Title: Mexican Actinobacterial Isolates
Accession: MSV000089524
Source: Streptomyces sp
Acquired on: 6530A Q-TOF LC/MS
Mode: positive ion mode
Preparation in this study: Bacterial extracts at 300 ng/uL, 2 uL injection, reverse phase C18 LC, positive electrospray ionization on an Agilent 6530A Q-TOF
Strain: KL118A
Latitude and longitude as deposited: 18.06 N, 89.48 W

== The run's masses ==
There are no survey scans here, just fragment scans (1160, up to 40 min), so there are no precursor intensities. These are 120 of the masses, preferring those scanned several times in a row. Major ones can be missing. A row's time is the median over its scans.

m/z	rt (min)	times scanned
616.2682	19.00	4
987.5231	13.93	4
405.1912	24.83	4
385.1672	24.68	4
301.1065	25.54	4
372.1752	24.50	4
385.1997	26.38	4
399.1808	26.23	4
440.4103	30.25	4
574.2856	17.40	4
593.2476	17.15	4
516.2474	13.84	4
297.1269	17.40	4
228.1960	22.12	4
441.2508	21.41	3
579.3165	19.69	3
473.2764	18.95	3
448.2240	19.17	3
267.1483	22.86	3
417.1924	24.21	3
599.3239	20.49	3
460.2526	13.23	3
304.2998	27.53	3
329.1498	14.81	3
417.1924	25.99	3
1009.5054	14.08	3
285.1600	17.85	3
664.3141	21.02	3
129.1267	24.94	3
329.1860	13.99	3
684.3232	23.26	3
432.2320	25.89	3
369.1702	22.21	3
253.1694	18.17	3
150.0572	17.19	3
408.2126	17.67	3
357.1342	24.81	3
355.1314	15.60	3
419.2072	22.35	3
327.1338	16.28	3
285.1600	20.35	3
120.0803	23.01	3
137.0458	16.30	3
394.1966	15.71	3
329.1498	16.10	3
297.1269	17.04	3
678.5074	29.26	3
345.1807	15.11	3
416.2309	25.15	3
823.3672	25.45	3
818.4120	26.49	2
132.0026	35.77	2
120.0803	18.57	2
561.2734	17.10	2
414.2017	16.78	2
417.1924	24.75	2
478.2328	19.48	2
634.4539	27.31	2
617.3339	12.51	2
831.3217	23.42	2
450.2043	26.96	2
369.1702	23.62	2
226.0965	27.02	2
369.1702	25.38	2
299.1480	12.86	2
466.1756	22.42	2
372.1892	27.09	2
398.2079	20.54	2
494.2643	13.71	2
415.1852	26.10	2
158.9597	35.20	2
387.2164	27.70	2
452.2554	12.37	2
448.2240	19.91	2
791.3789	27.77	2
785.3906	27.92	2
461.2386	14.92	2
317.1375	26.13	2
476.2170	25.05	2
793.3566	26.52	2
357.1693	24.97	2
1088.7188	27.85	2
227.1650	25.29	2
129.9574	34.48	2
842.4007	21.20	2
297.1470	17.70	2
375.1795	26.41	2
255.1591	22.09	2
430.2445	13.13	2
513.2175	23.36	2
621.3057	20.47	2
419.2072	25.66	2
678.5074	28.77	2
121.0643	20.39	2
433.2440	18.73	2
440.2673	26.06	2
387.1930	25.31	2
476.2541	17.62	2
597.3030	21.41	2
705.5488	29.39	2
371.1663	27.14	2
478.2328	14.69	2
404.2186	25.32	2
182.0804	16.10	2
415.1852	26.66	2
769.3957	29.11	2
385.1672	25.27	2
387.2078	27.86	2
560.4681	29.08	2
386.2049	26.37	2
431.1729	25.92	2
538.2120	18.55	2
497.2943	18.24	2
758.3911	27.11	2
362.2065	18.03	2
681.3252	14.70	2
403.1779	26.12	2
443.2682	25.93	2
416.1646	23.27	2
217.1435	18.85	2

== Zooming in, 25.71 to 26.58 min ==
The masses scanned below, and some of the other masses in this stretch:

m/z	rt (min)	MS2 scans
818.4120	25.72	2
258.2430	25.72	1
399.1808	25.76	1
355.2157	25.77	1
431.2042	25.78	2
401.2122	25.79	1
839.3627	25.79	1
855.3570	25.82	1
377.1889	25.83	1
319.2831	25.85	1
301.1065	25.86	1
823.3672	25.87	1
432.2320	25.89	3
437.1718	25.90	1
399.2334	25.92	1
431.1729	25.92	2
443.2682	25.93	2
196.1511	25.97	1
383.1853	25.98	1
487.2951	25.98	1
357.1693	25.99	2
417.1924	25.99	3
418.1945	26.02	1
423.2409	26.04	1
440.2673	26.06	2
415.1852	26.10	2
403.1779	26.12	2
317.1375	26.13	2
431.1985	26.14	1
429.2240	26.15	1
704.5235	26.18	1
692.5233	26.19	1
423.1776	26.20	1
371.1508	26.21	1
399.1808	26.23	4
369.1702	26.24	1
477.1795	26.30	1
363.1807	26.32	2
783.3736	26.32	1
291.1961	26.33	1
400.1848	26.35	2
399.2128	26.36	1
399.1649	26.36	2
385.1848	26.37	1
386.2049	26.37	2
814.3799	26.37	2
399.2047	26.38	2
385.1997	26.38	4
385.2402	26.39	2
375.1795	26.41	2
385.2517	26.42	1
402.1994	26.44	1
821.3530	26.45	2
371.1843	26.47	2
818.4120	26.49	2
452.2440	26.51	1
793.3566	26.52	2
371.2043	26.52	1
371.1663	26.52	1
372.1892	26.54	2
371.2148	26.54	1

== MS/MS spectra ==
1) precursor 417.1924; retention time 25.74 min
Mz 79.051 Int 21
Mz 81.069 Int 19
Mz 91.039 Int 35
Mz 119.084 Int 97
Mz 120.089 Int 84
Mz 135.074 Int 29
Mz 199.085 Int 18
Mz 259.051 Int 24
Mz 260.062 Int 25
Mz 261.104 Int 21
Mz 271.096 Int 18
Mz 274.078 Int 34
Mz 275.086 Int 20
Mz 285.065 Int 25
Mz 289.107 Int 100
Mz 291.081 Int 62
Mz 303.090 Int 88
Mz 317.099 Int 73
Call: Formula candidates: C24H25N4O3+, score 0.15.

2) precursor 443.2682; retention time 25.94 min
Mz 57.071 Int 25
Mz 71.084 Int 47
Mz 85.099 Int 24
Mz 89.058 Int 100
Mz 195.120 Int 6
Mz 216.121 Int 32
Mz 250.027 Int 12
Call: By mass alone: 89.058 C4H9O2+, 71.084 C5H11+, 57.071 C4H9+. Often a marker: 89.058 (polyethylene glycol unit); isomers are possible.

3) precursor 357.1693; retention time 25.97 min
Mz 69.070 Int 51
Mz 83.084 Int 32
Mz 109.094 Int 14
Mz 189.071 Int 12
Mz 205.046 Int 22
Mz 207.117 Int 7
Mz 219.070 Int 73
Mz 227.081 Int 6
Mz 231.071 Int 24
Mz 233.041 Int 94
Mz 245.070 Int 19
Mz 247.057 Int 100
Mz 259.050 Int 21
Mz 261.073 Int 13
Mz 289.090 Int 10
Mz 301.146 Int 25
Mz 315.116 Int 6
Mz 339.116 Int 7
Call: Best ion formula, uncertain: C21H25O5+. Some main peaks are unassigned, so the spectrum may be mixed.

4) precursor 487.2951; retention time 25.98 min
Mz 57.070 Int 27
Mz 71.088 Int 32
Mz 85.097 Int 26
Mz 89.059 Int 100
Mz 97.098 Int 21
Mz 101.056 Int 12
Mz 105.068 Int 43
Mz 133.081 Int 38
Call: Best ion formula, uncertain: C22H47O9S+. This ion alone may not settle the call. Confidence 0.70.
Peaks:
- 105.068 C8H9+
- 89.059 C4H9O2+
- 57.070 C4H9+

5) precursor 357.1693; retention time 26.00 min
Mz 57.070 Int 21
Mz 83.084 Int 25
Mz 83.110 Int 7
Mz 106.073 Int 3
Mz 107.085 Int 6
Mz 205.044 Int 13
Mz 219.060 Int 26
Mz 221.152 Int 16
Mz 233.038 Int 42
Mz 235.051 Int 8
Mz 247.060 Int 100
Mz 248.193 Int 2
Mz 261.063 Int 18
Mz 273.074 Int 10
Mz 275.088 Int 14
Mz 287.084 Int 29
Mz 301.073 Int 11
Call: Best ion formula, uncertain: C21H25O5+. Confidence 0.81.
Peaks:
- 273.074 C15H13O5+
- 247.060 C13H11O5+
- 221.152 C14H21O2+
- 107.085 C8H11+
- 83.084 C6H11+
- 57.070 C4H9+

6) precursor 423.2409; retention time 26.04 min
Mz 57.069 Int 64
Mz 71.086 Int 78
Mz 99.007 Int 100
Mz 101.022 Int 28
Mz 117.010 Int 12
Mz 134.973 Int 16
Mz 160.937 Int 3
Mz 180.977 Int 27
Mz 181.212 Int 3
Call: [M+H]+ of C20H38O7S; a weak lead is Docusate, CCCCC(CC)COC(=O)CC(C(=O)OCC(CC)CCCC)S(=O)(=O)O or something close to it. Confidence 0.63. Class: Fatty Acyls.
Peaks:
- 101.022 C4H5O3+
- 99.007 C4H3O3+
- 71.086 C5H11+
- 57.069 C4H9+
Candidates for C20H38O7S [M+H]+, with the chance of each:
- Docusate, CCCCC(CC)COC(=O)CC(C(=O)OCC(CC)CCCC)S(=O)(=O)O, p=0.46
- 1,4-dioctoxy-1,4-dioxobutane-2-sulfonic acid, CCCCCCCCOC(=O)CC(C(=O)OCCCCCCCC)S(=O)(=O)O, p=0.09
- 3,4-bis(2-ethylhexoxy)-1,4-dioxobutane-1-sulfonic acid, CCCCC(CC)COC(=O)C(CC(=O)S(=O)(=O)O)OCC(CC)CCCC, p=0.06
- 1,4-di(octan-3-yloxy)-1,4-dioxobutane-2-sulfonic acid, CCCCCC(CC)OC(=O)CC(C(=O)OC(CC)CCCCC)S(=O)(=O)O, p=0.04
- 1,4-bis(6-methylheptoxy)-1,4-dioxobutane-2-sulfonic acid, CC(C)CCCCCOC(=O)CC(C(=O)OCCCCCC(C)C)S(=O)(=O)O, p=0.03
- something else, p=0.32

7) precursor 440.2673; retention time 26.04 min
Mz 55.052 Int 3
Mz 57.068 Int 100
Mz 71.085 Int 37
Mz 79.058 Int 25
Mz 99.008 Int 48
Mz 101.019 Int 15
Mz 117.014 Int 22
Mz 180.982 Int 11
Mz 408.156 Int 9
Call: Comes out with scan 6, and the two masses fit one molecule, C20H38O7S, as [M+H]+ there and [M+NH4]+ here. [M+NH4]+ of C20H38O7S; a weak lead is Docusate, CCCCC(CC)COC(=O)CC(C(=O)OCC(CC)CCCC)S(=O)(=O)O or something close to it. Confidence 0.64. Class: Fatty Acyls.
Peaks:
- 99.008 C4H3O3+
- 71.085 C5H11+
- 57.068 C4H9+
Candidates for C20H38O7S [M+NH4]+, with the chance of each:
- Docusate, CCCCC(CC)COC(=O)CC(C(=O)OCC(CC)CCCC)S(=O)(=O)O, p=0.37
- 1,4-dioctoxy-1,4-dioxobutane-2-sulfonic acid, CCCCCCCCOC(=O)CC(C(=O)OCCCCCCCC)S(=O)(=O)O, p=0.08
- CC(COC(=O)CC(C(=O)OCC(C)CC(C)(C)C)S(=O)(=O)O)CC(C)(C)C, p=0.05
- something else, p=0.50

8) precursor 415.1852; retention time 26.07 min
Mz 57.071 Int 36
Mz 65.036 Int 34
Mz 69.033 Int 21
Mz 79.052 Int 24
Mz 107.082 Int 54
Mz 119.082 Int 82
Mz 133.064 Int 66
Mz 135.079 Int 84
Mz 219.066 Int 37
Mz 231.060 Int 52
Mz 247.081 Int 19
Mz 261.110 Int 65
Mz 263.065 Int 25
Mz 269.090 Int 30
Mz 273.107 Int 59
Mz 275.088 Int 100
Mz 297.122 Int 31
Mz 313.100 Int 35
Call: By mass alone: 57.071 C4H9+. Formula candidates: C22H27N2O6+, score 0.14.

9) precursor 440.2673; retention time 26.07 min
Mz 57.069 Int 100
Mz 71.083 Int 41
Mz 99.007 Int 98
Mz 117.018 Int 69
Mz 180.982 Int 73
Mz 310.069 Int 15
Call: Elutes with scan 6, and together they fit one molecule, C20H38O7S, as [M+H]+ there and [M+NH4]+ here. [M+NH4]+ of C20H38O7S; a weak lead is Docusate, CCCCC(CC)COC(=O)CC(C(=O)OCC(CC)CCCC)S(=O)(=O)O or something close to it. Confidence 0.65. Class: Fatty Acyls.
Peaks:
- 180.982 C4H5O6S+
- 117.018 C4H5O4+
- 99.007 C4H3O3+
- 57.069 C4H9+
Candidates for C20H38O7S [M+NH4]+, with the chance of each:
- Docusate, CCCCC(CC)COC(=O)CC(C(=O)OCC(CC)CCCC)S(=O)(=O)O, p=0.38
- 1,4-dioctoxy-1,4-dioxobutane-2-sulfonic acid, CCCCCCCCOC(=O)CC(C(=O)OCCCCCCCC)S(=O)(=O)O, p=0.08
- CC(COC(=O)CC(C(=O)OCC(C)CC(C)(C)C)S(=O)(=O)O)CC(C)(C)C, p=0.05
- something else, p=0.49

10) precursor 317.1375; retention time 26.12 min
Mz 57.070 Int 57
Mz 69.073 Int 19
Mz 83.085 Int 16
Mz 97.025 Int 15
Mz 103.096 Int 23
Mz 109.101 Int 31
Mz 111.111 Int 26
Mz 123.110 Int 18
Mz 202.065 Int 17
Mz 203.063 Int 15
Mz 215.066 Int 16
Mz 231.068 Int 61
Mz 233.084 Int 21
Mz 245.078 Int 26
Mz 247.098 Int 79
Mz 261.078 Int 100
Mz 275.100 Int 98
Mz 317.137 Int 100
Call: By mass alone: 83.085 C6H11+, 57.070 C4H9+.

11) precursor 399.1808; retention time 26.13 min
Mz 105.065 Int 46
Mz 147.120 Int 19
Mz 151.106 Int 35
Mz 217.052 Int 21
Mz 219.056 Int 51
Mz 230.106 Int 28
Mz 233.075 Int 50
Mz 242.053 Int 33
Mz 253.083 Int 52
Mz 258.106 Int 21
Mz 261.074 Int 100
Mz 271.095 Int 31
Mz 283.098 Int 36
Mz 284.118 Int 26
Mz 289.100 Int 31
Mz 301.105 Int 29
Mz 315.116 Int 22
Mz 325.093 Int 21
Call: By mass alone: 151.106 C5H15N2O3+.

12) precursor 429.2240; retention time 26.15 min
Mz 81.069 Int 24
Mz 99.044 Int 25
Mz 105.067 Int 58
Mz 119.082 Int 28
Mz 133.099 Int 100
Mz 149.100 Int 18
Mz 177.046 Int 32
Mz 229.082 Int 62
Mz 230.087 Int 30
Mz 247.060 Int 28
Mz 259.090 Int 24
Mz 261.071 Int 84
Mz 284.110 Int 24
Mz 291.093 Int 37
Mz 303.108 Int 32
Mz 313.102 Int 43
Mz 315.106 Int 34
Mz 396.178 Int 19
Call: Formula candidates: C20H33N2O8+, score 0.28.

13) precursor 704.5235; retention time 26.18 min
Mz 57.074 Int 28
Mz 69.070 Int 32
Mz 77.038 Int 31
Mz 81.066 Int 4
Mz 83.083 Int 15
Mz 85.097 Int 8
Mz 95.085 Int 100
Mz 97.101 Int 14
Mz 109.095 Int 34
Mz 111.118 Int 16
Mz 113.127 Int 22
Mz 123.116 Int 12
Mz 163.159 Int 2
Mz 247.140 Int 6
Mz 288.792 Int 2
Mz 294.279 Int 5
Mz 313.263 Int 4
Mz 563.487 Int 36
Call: Best ion formula, uncertain: C38H75NO8P+. A better scan would help confirm this. Confidence 0.77.
Peaks:
- 294.279 C19H36NO+
- 123.116 C9H15+
- 111.118 C8H15+
- 97.101 C7H13+
- 95.085 C7H11+
- 77.038 C6H5+
- 69.070 C5H9+

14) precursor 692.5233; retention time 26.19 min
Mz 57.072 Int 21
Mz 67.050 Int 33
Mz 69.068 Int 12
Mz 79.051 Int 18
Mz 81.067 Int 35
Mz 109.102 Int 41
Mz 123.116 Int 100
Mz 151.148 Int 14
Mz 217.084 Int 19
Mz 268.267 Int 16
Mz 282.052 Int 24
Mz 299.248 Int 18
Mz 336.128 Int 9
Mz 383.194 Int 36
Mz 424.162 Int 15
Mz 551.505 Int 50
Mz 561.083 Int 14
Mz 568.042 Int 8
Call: [M+H]+ of PE 32:0, C37H74NO8P (rule-based lipid annotation).
Peaks:
- 551.505 C35H67O4+
- 151.148 C11H19+
- 123.116 C9H15+
- 109.102 C8H13+

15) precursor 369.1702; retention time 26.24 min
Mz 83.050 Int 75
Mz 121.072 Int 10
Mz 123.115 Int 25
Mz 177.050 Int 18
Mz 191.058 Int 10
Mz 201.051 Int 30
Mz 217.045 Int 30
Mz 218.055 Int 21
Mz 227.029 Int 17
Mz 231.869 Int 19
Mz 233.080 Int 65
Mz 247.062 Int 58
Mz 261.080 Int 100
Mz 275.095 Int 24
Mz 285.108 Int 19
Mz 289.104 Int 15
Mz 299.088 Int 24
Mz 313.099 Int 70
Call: Best ion formula, uncertain: C22H25O5+. Some main peaks are unassigned, so the spectrum may be mixed.

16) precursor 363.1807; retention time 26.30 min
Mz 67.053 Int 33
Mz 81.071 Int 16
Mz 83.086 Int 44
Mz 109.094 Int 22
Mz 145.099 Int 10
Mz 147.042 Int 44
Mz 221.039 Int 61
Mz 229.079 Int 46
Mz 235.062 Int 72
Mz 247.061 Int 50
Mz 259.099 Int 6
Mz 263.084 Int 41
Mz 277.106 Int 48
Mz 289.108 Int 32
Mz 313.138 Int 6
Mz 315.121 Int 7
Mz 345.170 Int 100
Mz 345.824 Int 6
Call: Best ion formula, uncertain: C20H27O6+. Confidence 0.84.
Peaks:
- 345.170 C20H25O5+
- 315.121 C18H19O5+
- 289.108 C16H17O5+
- 277.106 C15H17O5+
- 247.061 C13H11O5+
- 235.062 C12H11O5+
- 147.042 C9H7O2+
- 145.099 C11H13+
- 83.086 C6H11+
- 81.071 C6H9+
- 67.053 C5H7+

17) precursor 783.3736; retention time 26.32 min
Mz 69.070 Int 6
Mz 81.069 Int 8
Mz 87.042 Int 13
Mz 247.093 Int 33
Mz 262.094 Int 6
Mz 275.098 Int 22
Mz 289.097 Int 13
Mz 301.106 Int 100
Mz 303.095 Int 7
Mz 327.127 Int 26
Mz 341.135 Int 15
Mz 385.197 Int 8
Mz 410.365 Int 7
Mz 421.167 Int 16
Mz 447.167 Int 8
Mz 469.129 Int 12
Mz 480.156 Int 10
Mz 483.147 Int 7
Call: By mass alone: 87.042 C4H7O2+, 69.070 C5H9+.

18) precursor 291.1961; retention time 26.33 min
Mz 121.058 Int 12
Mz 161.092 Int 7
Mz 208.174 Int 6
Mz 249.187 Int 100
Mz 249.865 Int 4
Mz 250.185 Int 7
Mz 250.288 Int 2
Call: Losses from the precursor: C2H2O to 249.187. Formula candidates: C18H27O3+, score 0.28.

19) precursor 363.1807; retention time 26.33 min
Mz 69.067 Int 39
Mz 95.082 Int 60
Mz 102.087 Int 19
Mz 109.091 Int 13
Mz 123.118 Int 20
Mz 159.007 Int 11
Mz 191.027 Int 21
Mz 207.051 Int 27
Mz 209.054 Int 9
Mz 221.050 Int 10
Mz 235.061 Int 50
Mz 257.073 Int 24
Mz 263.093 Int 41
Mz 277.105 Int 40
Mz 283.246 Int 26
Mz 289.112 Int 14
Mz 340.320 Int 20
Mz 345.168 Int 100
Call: Best ion formula, uncertain: C20H27O6+. Some main peaks are unassigned, so the spectrum may be mixed.

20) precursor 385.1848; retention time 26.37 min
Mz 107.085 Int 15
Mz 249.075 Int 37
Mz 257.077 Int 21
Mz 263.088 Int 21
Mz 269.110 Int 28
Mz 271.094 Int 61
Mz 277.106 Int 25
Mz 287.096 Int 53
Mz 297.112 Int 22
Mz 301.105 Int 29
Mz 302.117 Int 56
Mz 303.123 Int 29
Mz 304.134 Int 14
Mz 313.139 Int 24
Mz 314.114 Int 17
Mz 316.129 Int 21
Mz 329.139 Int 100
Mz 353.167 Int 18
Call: Unassigned.

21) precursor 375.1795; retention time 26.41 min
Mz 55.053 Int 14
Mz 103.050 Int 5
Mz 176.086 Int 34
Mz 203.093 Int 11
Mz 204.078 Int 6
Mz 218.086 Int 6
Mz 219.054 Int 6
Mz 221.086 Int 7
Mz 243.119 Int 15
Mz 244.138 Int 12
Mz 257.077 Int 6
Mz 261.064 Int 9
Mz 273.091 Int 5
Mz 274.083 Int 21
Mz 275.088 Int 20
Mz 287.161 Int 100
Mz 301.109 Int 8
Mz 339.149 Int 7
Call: Best ion formula, uncertain: C21H27O6+. Confidence 0.57.
Peaks:
- 301.109 C17H17O5+
- 287.161 C18H23O3+
- 275.088 C15H15O5+
- 273.091 C19H13O2+
- 243.119 C19H15+
- 203.093 C9H15O5+
- 55.053 C4H7+

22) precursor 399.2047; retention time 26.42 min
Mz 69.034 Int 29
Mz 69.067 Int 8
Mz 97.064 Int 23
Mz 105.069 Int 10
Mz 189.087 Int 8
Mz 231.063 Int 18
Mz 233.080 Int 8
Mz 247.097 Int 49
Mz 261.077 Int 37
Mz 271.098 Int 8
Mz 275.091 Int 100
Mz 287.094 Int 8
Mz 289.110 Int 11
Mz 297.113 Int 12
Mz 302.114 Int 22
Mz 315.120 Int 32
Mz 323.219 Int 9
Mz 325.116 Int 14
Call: Formula candidates: C21H27N4O4+, score 0.10.

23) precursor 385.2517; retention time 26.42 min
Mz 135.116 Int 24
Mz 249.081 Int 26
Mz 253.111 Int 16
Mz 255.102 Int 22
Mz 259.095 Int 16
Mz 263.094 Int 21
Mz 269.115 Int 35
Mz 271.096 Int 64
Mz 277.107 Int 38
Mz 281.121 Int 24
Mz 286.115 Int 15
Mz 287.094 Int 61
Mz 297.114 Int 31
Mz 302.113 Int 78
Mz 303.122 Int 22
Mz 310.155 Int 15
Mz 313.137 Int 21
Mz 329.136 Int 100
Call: Not annotated.

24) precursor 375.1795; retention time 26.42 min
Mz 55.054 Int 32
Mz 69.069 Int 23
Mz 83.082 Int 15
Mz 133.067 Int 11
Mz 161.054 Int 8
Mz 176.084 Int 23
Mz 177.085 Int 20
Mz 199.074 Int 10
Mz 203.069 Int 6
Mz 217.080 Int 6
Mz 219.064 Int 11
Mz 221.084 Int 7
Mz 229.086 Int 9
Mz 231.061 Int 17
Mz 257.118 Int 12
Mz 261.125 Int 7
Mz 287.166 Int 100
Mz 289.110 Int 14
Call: Best ion formula, uncertain: C21H27O6+. Confidence 0.75.
Peaks:
- 289.110 C16H17O5+
- 287.166 C18H23O3+
- 261.125 C19H17O+
- 257.118 C16H17O3+
- 229.086 C14H13O3+
- 219.064 C12H11O4+
- 203.069 C12H11O3+
- 199.074 C13H11O2+
- 69.069 C5H9+
- 55.054 C4H7+

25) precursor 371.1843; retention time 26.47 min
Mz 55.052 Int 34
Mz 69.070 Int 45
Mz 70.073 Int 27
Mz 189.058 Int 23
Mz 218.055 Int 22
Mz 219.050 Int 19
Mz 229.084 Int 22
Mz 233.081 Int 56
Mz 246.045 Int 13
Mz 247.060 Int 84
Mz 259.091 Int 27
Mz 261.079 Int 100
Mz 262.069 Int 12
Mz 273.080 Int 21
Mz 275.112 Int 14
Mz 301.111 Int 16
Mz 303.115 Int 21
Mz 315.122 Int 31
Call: Losses from the precursor: C4H8 to 315.122. By mass alone: 69.070 C5H9+.

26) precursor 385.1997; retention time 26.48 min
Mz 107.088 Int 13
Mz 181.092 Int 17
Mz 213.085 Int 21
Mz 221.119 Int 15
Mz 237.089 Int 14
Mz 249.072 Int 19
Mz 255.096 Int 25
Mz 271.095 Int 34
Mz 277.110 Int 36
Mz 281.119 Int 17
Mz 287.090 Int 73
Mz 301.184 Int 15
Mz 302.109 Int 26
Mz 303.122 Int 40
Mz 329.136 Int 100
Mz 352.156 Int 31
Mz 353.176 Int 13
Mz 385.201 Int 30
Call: Losses from the precursor: CH4O to 353.176, C4H8 to 329.136.

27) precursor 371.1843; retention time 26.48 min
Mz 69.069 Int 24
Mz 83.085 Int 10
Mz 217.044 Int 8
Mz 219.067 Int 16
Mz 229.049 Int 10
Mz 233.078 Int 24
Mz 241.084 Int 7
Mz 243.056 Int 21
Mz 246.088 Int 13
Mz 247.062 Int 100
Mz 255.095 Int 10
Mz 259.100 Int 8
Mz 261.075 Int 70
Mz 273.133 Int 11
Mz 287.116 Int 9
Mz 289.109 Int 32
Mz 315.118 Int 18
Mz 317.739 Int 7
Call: [M+H]+ of C22H26O5. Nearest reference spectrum Furaquinocin C, COC1=C(C)C(=O)c2c(cc(O)c3c2OC(C)C3(C)CCC=C(C)C)C1=O; the fit is partial, so an isomer is as likely.
Peaks:
- 289.109 C16H17O5+
- 261.075 C14H13O5+
- 247.062 C13H11O5+
- 233.078 C13H13O4+
- 229.049 C13H9O4+
- 219.067 C12H11O4+
- 83.085 C6H11+
- 69.069 C5H9+

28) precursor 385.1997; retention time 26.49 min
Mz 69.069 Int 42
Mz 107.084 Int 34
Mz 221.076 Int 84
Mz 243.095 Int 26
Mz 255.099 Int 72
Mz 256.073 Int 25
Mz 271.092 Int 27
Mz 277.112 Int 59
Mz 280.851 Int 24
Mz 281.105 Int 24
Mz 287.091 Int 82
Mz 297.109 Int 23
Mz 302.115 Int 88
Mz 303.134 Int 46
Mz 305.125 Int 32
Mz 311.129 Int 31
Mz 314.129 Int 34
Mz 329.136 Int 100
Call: Losses from the precursor: C4H8 to 329.136. By mass alone: 69.069 C5H9+.

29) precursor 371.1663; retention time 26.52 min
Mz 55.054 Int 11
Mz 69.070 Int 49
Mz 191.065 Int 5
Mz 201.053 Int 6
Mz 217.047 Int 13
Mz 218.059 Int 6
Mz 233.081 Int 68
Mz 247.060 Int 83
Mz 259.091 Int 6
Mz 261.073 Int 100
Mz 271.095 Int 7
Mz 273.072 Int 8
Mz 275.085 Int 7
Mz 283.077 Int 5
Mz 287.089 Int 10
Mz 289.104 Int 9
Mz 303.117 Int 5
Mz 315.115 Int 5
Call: By mass alone: 69.070 C5H9+, 55.054 C4H7+.

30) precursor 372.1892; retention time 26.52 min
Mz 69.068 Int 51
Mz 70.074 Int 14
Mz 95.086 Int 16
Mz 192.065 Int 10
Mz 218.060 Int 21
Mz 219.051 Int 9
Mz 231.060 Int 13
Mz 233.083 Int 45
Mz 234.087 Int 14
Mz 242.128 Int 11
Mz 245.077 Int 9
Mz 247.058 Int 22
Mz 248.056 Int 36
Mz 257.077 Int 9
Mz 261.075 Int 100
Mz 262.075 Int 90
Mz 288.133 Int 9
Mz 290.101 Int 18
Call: [M+H]+ of C22H26O5; best candidate, uncertain: Furaquinocin C, COC1=C(C)C(=O)c2c(cc(O)c3c2OC(C)C3(C)CCC=C(C)C)C1=O. The selected precursor is its M+1 isotope peak. Confidence 0.62.

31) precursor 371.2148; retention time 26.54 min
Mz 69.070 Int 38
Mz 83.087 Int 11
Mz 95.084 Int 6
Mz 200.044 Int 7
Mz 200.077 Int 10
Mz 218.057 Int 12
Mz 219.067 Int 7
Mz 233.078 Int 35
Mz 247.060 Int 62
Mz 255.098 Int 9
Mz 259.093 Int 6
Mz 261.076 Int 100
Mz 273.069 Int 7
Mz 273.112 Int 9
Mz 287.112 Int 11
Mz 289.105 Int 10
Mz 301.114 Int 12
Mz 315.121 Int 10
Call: By mass alone: 83.087 C6H11+, 69.070 C5H9+.

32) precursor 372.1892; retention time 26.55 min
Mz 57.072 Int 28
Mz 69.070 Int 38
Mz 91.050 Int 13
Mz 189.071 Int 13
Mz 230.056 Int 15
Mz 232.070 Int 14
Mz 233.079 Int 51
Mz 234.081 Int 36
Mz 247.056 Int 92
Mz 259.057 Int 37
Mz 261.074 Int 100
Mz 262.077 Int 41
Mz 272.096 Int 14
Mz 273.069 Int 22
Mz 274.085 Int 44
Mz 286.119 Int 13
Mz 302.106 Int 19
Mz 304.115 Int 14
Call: [M+H]+ of C22H26O5; best candidate, uncertain: Furaquinocin C, COC1=C(C)C(=O)c2c(cc(O)c3c2OC(C)C3(C)CCC=C(C)C)C1=O. The selected precursor is its M+1 isotope peak. Confidence 0.62.

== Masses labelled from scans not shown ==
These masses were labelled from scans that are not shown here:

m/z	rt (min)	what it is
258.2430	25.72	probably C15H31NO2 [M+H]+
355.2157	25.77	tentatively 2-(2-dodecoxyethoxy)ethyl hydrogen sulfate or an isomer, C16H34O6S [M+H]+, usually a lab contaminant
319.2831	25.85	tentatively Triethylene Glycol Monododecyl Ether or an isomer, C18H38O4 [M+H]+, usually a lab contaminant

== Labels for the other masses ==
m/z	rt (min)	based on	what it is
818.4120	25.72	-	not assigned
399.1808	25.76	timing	probably [M+2Na-H]+ of the molecule that gives 355.2157 (tentatively 2-(2-dodecoxyethoxy)ethyl hydrogen sulfate or an isomer), usually a lab contaminant
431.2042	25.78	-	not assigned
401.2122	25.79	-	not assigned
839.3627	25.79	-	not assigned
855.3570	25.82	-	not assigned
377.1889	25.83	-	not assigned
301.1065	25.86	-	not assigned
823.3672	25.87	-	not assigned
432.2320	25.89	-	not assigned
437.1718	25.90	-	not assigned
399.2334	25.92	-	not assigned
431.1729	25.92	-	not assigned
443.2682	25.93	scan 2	not assigned
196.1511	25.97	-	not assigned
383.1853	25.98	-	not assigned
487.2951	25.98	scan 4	tentatively C22H47O9S+
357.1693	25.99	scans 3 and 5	tentatively C21H25O5+ (the spectrum may be mixed)
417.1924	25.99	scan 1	not assigned
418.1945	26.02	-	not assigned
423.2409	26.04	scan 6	tentatively Docusate or an isomer, C20H38O7S [M+H]+, usually a lab contaminant
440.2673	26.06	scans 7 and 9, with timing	probably [M+NH4]+ of the molecule that gives 423.2409 (tentatively Docusate or an isomer), usually a lab contaminant
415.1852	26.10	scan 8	not assigned
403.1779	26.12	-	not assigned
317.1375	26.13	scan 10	not assigned
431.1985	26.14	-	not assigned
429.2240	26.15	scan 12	not assigned
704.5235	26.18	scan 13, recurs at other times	tentatively C38H75NO8P+ (perhaps background, or a peak's tail)
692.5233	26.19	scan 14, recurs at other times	PE 32:0, C37H74NO8P [M+H]+ (perhaps background, or a peak's tail)
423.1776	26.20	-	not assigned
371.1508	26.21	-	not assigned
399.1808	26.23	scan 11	not assigned
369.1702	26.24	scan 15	tentatively C22H25O5+ (the spectrum may be mixed)
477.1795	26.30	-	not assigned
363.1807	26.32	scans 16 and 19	tentatively C20H27O6+
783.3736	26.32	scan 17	not assigned
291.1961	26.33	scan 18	not assigned
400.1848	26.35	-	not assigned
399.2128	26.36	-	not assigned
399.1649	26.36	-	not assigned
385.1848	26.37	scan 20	not assigned
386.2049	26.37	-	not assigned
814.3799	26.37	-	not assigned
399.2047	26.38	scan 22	not assigned
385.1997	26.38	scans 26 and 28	not assigned
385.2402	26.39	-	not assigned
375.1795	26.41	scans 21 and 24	tentatively C21H27O6+
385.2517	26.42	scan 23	not assigned
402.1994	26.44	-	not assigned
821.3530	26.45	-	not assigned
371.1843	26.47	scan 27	tentatively Furaquinocin C or an isomer, C22H26O5 [M+H]+
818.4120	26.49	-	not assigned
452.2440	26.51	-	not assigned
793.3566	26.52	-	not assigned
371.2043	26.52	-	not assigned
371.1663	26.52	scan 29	not assigned
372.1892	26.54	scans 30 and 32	perhaps an isotope peak of C22H27O5+
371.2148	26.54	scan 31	not assigned

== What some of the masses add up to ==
- At 25.77 min, 2 masses probably come from one molecule, tentatively 2-(2-dodecoxyethoxy)ethyl hydrogen sulfate or an isomer (C16H34O6S), usually a lab contaminant: 355.2157 [M+H]+ and 399.1808 [M+2Na-H]+.
- At 26.04 min, 2 masses probably come from one molecule, tentatively Docusate or an isomer (C20H38O7S), usually a lab contaminant: 423.2409 [M+H]+ and 440.2673 [M+NH4]+.